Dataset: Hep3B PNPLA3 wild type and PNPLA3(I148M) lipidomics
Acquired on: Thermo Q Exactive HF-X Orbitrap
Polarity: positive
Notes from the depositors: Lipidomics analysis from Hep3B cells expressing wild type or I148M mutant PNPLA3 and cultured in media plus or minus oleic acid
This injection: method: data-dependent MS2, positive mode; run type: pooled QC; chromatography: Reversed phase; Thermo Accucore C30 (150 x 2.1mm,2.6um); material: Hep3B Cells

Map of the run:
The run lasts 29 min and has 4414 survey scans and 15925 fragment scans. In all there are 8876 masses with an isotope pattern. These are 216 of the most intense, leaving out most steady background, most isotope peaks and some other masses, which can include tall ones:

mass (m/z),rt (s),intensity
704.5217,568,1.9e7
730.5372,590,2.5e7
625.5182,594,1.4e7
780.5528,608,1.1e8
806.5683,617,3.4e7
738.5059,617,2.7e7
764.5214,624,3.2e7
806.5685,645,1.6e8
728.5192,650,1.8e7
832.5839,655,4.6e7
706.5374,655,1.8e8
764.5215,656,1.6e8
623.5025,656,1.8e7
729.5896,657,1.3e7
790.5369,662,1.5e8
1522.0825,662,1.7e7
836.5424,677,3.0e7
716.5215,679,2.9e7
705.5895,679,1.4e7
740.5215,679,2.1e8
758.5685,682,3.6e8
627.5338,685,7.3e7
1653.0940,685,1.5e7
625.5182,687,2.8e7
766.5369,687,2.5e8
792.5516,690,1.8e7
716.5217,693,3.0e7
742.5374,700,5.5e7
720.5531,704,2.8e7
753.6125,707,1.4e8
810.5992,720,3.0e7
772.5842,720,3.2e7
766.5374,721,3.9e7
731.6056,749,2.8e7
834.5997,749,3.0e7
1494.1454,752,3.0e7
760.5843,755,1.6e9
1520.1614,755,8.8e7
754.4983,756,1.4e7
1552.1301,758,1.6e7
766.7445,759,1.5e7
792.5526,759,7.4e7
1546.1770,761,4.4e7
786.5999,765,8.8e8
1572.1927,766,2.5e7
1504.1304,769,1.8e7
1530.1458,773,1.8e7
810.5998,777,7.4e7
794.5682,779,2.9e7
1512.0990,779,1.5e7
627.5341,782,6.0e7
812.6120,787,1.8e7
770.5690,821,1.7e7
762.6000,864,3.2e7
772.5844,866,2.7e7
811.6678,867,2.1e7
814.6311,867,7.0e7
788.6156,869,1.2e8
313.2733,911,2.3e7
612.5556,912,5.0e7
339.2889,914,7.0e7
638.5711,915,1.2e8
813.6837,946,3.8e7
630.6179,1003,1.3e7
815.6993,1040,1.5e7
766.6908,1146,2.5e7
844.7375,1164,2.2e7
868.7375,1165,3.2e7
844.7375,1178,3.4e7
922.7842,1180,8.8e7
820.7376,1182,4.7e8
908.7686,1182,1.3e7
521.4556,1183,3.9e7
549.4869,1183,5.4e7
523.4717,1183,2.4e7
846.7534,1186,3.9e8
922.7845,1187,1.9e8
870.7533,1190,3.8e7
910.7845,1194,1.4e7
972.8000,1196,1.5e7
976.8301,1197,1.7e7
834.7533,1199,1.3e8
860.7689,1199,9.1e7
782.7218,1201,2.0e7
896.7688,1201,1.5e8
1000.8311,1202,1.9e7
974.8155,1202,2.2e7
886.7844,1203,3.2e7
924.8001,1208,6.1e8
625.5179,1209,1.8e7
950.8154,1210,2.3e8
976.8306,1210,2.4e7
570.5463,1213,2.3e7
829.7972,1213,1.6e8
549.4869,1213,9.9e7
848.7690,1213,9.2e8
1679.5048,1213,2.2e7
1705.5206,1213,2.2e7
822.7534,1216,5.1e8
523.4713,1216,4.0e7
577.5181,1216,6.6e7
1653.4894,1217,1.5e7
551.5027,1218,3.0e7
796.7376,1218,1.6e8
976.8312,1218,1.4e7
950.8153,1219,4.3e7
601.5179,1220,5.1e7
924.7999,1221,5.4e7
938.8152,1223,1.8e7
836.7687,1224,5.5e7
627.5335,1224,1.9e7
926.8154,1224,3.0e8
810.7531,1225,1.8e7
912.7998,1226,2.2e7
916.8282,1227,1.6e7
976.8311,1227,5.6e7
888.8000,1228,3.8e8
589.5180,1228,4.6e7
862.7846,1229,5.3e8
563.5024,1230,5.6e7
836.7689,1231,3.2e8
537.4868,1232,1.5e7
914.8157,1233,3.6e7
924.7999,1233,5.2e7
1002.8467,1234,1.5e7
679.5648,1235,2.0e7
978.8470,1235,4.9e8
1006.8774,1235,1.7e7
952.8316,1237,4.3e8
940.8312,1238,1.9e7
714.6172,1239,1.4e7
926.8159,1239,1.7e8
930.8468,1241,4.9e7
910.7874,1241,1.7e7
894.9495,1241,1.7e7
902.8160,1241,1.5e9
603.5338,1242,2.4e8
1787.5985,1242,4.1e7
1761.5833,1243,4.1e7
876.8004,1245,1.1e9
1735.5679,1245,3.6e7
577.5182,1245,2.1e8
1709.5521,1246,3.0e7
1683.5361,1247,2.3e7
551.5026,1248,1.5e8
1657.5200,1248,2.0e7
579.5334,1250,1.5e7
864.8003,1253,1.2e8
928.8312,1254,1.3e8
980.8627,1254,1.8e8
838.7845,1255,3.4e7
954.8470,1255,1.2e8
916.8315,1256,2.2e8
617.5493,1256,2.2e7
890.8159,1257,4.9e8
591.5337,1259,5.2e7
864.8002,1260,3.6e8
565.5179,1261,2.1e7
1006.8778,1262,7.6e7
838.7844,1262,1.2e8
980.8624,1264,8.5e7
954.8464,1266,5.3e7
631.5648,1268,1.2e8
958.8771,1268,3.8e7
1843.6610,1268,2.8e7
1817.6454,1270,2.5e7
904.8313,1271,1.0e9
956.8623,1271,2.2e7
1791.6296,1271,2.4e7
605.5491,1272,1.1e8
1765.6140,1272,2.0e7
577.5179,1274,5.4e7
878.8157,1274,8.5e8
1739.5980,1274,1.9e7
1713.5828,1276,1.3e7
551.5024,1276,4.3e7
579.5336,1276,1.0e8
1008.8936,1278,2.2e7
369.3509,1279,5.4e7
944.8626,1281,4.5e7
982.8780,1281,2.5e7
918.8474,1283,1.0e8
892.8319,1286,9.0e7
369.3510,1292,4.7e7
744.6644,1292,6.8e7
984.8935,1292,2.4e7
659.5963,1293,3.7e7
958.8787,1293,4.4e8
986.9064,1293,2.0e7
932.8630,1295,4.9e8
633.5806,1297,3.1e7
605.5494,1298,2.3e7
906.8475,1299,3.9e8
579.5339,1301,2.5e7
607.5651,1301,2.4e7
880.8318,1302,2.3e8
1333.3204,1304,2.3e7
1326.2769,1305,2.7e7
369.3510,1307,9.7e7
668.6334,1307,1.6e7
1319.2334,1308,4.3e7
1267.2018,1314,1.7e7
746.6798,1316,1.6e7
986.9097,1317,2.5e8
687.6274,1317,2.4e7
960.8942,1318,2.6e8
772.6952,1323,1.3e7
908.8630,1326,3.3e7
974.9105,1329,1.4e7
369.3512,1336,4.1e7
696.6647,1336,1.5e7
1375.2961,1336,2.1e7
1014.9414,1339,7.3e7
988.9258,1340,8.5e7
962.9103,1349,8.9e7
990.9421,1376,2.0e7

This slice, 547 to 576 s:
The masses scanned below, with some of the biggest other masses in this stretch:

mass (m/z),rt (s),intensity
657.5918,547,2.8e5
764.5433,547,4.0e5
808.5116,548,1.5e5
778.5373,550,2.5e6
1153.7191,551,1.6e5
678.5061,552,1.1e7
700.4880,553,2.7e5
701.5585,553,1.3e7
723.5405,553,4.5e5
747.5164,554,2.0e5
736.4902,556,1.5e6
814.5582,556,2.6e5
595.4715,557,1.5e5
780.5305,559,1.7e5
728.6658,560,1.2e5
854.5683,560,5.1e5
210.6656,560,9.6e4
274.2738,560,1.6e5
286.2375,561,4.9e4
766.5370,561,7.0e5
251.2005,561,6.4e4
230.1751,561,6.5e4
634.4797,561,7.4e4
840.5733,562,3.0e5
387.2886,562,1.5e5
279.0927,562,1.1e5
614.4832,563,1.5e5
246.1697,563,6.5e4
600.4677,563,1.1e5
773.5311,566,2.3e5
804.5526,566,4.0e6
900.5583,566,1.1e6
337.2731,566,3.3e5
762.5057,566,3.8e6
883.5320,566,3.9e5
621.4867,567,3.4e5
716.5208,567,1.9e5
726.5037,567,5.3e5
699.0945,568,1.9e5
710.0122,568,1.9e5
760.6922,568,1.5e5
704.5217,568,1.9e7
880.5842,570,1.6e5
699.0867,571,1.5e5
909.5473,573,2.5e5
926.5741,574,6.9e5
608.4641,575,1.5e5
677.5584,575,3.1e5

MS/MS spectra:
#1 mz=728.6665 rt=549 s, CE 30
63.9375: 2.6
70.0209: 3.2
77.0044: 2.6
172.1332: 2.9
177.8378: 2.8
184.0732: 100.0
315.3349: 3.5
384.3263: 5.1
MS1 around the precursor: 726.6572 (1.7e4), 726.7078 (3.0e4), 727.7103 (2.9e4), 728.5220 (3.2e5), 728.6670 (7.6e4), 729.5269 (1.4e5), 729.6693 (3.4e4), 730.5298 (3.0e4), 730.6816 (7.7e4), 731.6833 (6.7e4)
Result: Formula candidates: C44H91NO4P+, score 0.33. The spectrum may be mixed.

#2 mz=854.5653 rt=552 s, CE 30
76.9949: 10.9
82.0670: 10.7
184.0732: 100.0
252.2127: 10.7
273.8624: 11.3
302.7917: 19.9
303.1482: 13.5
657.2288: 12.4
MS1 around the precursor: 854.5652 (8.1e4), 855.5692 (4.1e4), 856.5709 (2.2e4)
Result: PC 42:10, C50H80NO8P, [M+H]+; phosphatidylcholine by its class-specific fragments.
Peak formulas, by exact mass:
184.0732 C5H15NO4P+
303.1482 C17H21NO4+•

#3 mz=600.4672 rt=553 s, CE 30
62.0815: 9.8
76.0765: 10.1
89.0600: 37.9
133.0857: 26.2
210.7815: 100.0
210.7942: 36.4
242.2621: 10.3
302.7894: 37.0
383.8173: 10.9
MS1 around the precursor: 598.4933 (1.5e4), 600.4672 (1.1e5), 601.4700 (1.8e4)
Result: Best ion formula, uncertain: C30H66NO10+. Much of the strong signal is not assigned to this ion.

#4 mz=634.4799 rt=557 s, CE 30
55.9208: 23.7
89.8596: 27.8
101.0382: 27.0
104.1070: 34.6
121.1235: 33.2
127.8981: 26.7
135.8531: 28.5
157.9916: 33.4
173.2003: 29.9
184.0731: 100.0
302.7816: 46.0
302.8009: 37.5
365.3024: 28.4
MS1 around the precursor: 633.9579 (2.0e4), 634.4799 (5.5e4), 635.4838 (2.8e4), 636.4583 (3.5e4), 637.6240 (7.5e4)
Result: C34H69NO7P+; most likely C34H68NO7P as [M+H]+. No structure assigned. Much of the strong signal is not assigned to this ion.

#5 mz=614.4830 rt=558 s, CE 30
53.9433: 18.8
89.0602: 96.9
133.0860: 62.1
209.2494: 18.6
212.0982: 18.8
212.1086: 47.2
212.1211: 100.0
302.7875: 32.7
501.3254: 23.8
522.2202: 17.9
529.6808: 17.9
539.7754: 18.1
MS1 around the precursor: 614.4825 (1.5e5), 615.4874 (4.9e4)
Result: Best ion formula, uncertain: C31H68NO10+.

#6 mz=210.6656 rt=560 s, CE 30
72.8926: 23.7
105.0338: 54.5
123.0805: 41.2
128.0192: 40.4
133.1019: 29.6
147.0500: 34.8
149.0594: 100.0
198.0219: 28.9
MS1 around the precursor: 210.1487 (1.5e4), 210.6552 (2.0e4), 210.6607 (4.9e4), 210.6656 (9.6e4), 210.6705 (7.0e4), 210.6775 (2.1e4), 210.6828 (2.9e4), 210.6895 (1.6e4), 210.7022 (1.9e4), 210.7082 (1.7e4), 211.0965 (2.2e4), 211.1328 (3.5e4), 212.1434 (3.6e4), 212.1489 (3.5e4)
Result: No annotation. The spectrum may be mixed.

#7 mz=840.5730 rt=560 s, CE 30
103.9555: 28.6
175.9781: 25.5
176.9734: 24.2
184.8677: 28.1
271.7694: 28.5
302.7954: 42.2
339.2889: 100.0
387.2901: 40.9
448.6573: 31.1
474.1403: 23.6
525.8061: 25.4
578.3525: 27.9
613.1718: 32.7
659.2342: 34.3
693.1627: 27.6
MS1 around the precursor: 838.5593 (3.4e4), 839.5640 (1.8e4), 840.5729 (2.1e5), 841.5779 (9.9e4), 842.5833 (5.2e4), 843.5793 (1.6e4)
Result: Best ion formula, uncertain: C46H83NO10P+. Much of the strong signal is not assigned to this ion.

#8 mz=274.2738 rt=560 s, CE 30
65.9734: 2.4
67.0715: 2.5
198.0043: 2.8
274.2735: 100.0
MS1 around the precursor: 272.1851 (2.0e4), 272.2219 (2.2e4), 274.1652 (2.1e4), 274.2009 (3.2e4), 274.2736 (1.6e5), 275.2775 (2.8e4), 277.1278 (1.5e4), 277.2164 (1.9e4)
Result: Best ion formula, uncertain: C16H36NO2+.

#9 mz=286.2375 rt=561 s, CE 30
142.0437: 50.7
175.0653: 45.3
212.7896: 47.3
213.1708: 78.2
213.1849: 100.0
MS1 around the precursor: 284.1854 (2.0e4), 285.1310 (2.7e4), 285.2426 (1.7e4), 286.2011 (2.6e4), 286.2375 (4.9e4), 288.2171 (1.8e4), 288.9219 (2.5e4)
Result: Best ion formula, uncertain: C16H32NO3+.

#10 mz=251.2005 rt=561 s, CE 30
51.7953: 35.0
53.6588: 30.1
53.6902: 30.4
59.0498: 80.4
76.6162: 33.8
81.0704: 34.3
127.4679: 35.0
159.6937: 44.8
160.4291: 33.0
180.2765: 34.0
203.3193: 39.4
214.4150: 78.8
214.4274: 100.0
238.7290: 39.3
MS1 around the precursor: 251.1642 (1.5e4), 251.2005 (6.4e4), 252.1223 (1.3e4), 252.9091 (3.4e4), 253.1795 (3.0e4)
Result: Best ion formula, uncertain: C16H27O2+. Much of the strong signal is not assigned to this ion.

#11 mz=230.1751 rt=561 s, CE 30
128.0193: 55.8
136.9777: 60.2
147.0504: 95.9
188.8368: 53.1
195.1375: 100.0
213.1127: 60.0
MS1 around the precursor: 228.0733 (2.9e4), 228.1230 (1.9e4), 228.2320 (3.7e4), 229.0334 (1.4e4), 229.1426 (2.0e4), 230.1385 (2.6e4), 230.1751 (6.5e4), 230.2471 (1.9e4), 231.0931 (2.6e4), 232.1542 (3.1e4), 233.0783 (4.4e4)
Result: Best ion formula, uncertain: C12H24NO3+. Much of the strong signal is not assigned to this ion.

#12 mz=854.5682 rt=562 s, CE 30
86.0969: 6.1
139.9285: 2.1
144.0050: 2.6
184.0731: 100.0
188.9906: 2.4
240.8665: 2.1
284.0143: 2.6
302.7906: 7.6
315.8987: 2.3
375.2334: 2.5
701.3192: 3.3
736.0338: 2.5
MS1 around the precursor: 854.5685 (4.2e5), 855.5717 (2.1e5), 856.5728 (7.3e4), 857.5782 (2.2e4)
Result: Lipid: PC 42:10 (C50H80NO8P, [M+H]+).
Peak formulas, by exact mass:
86.0969 C5H12N+
184.0731 C5H15NO4P+

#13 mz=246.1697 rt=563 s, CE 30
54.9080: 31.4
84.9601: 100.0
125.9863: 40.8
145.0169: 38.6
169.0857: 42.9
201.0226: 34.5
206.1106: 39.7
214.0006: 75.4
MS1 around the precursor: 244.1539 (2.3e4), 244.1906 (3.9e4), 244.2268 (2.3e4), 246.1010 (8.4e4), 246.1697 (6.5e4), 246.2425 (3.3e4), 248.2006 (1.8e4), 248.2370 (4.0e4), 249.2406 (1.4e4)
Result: Best ion formula, uncertain: C12H24NO4+. The spectrum may be mixed.

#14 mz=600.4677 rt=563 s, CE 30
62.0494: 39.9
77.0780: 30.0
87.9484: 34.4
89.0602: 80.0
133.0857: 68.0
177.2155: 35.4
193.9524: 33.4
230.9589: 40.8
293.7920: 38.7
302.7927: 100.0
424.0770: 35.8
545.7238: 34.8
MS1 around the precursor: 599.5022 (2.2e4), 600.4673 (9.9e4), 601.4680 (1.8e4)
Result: The ion is C30H66NO10+. Much of the strong signal is not assigned to this ion.

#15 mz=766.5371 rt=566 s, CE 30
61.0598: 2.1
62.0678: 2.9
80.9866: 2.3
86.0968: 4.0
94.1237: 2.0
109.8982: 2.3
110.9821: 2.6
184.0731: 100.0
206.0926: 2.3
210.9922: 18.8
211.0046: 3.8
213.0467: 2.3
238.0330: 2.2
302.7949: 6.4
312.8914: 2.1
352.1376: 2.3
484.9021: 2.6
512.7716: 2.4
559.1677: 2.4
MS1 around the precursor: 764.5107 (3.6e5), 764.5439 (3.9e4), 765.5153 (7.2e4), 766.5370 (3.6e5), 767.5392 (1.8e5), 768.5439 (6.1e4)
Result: The ion is C43H77NO8P+. Class: Glycerophospholipids.
Peak formulas, by exact mass:
184.0731 C5H15NO4P+

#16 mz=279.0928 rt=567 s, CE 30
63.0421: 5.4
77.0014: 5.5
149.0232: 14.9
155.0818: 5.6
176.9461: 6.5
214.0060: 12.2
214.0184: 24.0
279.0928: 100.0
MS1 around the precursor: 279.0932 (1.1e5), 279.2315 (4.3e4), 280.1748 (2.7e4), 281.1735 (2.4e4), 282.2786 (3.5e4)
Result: Unassigned.

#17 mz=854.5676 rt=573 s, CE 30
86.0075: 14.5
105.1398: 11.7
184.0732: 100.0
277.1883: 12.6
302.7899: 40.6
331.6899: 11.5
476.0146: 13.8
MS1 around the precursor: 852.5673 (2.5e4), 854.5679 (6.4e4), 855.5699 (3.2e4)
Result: phosphatidylcholine; PC 42:10; C50H80NO8P; [M+H]+.
Peak formulas, by exact mass:
184.0732 C5H15NO4P+

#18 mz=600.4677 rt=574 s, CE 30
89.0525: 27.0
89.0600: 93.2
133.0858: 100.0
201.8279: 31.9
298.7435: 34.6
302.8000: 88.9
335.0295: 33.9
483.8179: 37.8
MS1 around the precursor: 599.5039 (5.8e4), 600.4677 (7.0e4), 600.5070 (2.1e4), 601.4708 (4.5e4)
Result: [M+NH4]+ of C30H62O10; a weak lead is Polidocanol, CCCCCCCCCCCCOCCOCCOCCOCCOCCOCCOCCOCCOCCO or something close to it. Much of the strong signal is not assigned to this ion.

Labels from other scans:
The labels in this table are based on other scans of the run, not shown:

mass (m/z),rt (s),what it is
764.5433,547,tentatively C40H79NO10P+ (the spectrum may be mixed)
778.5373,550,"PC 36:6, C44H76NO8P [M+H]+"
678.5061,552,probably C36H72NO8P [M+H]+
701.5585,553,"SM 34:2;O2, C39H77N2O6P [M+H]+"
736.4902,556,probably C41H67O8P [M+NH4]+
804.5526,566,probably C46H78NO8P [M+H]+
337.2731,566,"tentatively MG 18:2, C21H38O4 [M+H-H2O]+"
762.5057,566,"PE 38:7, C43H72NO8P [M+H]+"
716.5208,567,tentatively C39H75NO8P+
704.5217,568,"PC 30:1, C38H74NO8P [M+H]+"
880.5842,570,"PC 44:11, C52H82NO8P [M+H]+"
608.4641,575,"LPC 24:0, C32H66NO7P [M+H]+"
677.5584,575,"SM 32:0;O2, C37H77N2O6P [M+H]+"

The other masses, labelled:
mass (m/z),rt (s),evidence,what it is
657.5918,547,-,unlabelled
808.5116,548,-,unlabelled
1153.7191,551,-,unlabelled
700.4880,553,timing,probably [M+Na]+ of the molecule that gives 678.5061 (C36H72NO8P)
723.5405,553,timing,probably [M+Na]+ of the molecule that gives 701.5585 (SM 34:2;O2)
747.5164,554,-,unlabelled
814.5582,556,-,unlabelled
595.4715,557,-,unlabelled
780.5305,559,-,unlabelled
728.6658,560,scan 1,unlabelled
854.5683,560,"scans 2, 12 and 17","PC 42:10, C50H80NO8P [M+H]+"
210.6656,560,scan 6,unlabelled
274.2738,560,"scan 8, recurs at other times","tentatively C16H36NO2+ (perhaps background, or a peak's tail)"
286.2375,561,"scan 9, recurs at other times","tentatively C16H32NO3+ (perhaps background, or a peak's tail)"
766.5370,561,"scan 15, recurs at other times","C43H77NO8P+ (perhaps background, or a peak's tail)"
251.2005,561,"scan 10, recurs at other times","tentatively C16H27O2+ (the spectrum may be mixed) (perhaps background, or a peak's tail)"
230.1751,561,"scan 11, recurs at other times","tentatively C12H24NO3+ (the spectrum may be mixed) (perhaps background, or a peak's tail)"
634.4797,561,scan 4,probably C34H68NO7P [M+H]+ (the spectrum may be mixed)
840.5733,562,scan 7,tentatively C46H83NO10P+ (the spectrum may be mixed)
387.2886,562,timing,probably an in-source fragment of the molecule that gives 840.5733 (tentatively C46H83NO10P+)
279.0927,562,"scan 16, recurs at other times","unlabelled (perhaps background, or a peak's tail)"
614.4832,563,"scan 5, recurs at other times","tentatively C31H68NO10+ (perhaps background, or a peak's tail)"
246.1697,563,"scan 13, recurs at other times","tentatively C12H24NO4+ (the spectrum may be mixed) (perhaps background, or a peak's tail)"
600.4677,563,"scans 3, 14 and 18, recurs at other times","tentatively Polidocanol or an isomer, C30H62O10 [M+NH4]+ (the spectrum may be mixed), usually a lab contaminant (perhaps background, or a peak's tail)"
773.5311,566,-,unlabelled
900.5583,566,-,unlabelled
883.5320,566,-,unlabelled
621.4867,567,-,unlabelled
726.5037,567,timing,probably [M+Na]+ of the molecule that gives 704.5217 (PC 30:1)
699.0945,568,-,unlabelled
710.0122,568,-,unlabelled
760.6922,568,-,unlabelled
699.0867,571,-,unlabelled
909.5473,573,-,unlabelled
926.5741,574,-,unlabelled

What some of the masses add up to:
- At 552 s, 2 masses probably come from one molecule, C36H72NO8P: 678.5061 [M+H]+ and 700.4880 [M+Na]+.
- At 553 s, 2 masses probably come from one molecule, SM 34:2;O2 (C39H77N2O6P): 701.5585 [M+H]+ and 723.5405 [M+Na]+.
- At 568 s, 2 masses probably come from one molecule, PC 30:1 (C38H74NO8P): 704.5217 [M+H]+ and 726.5037 [M+Na]+.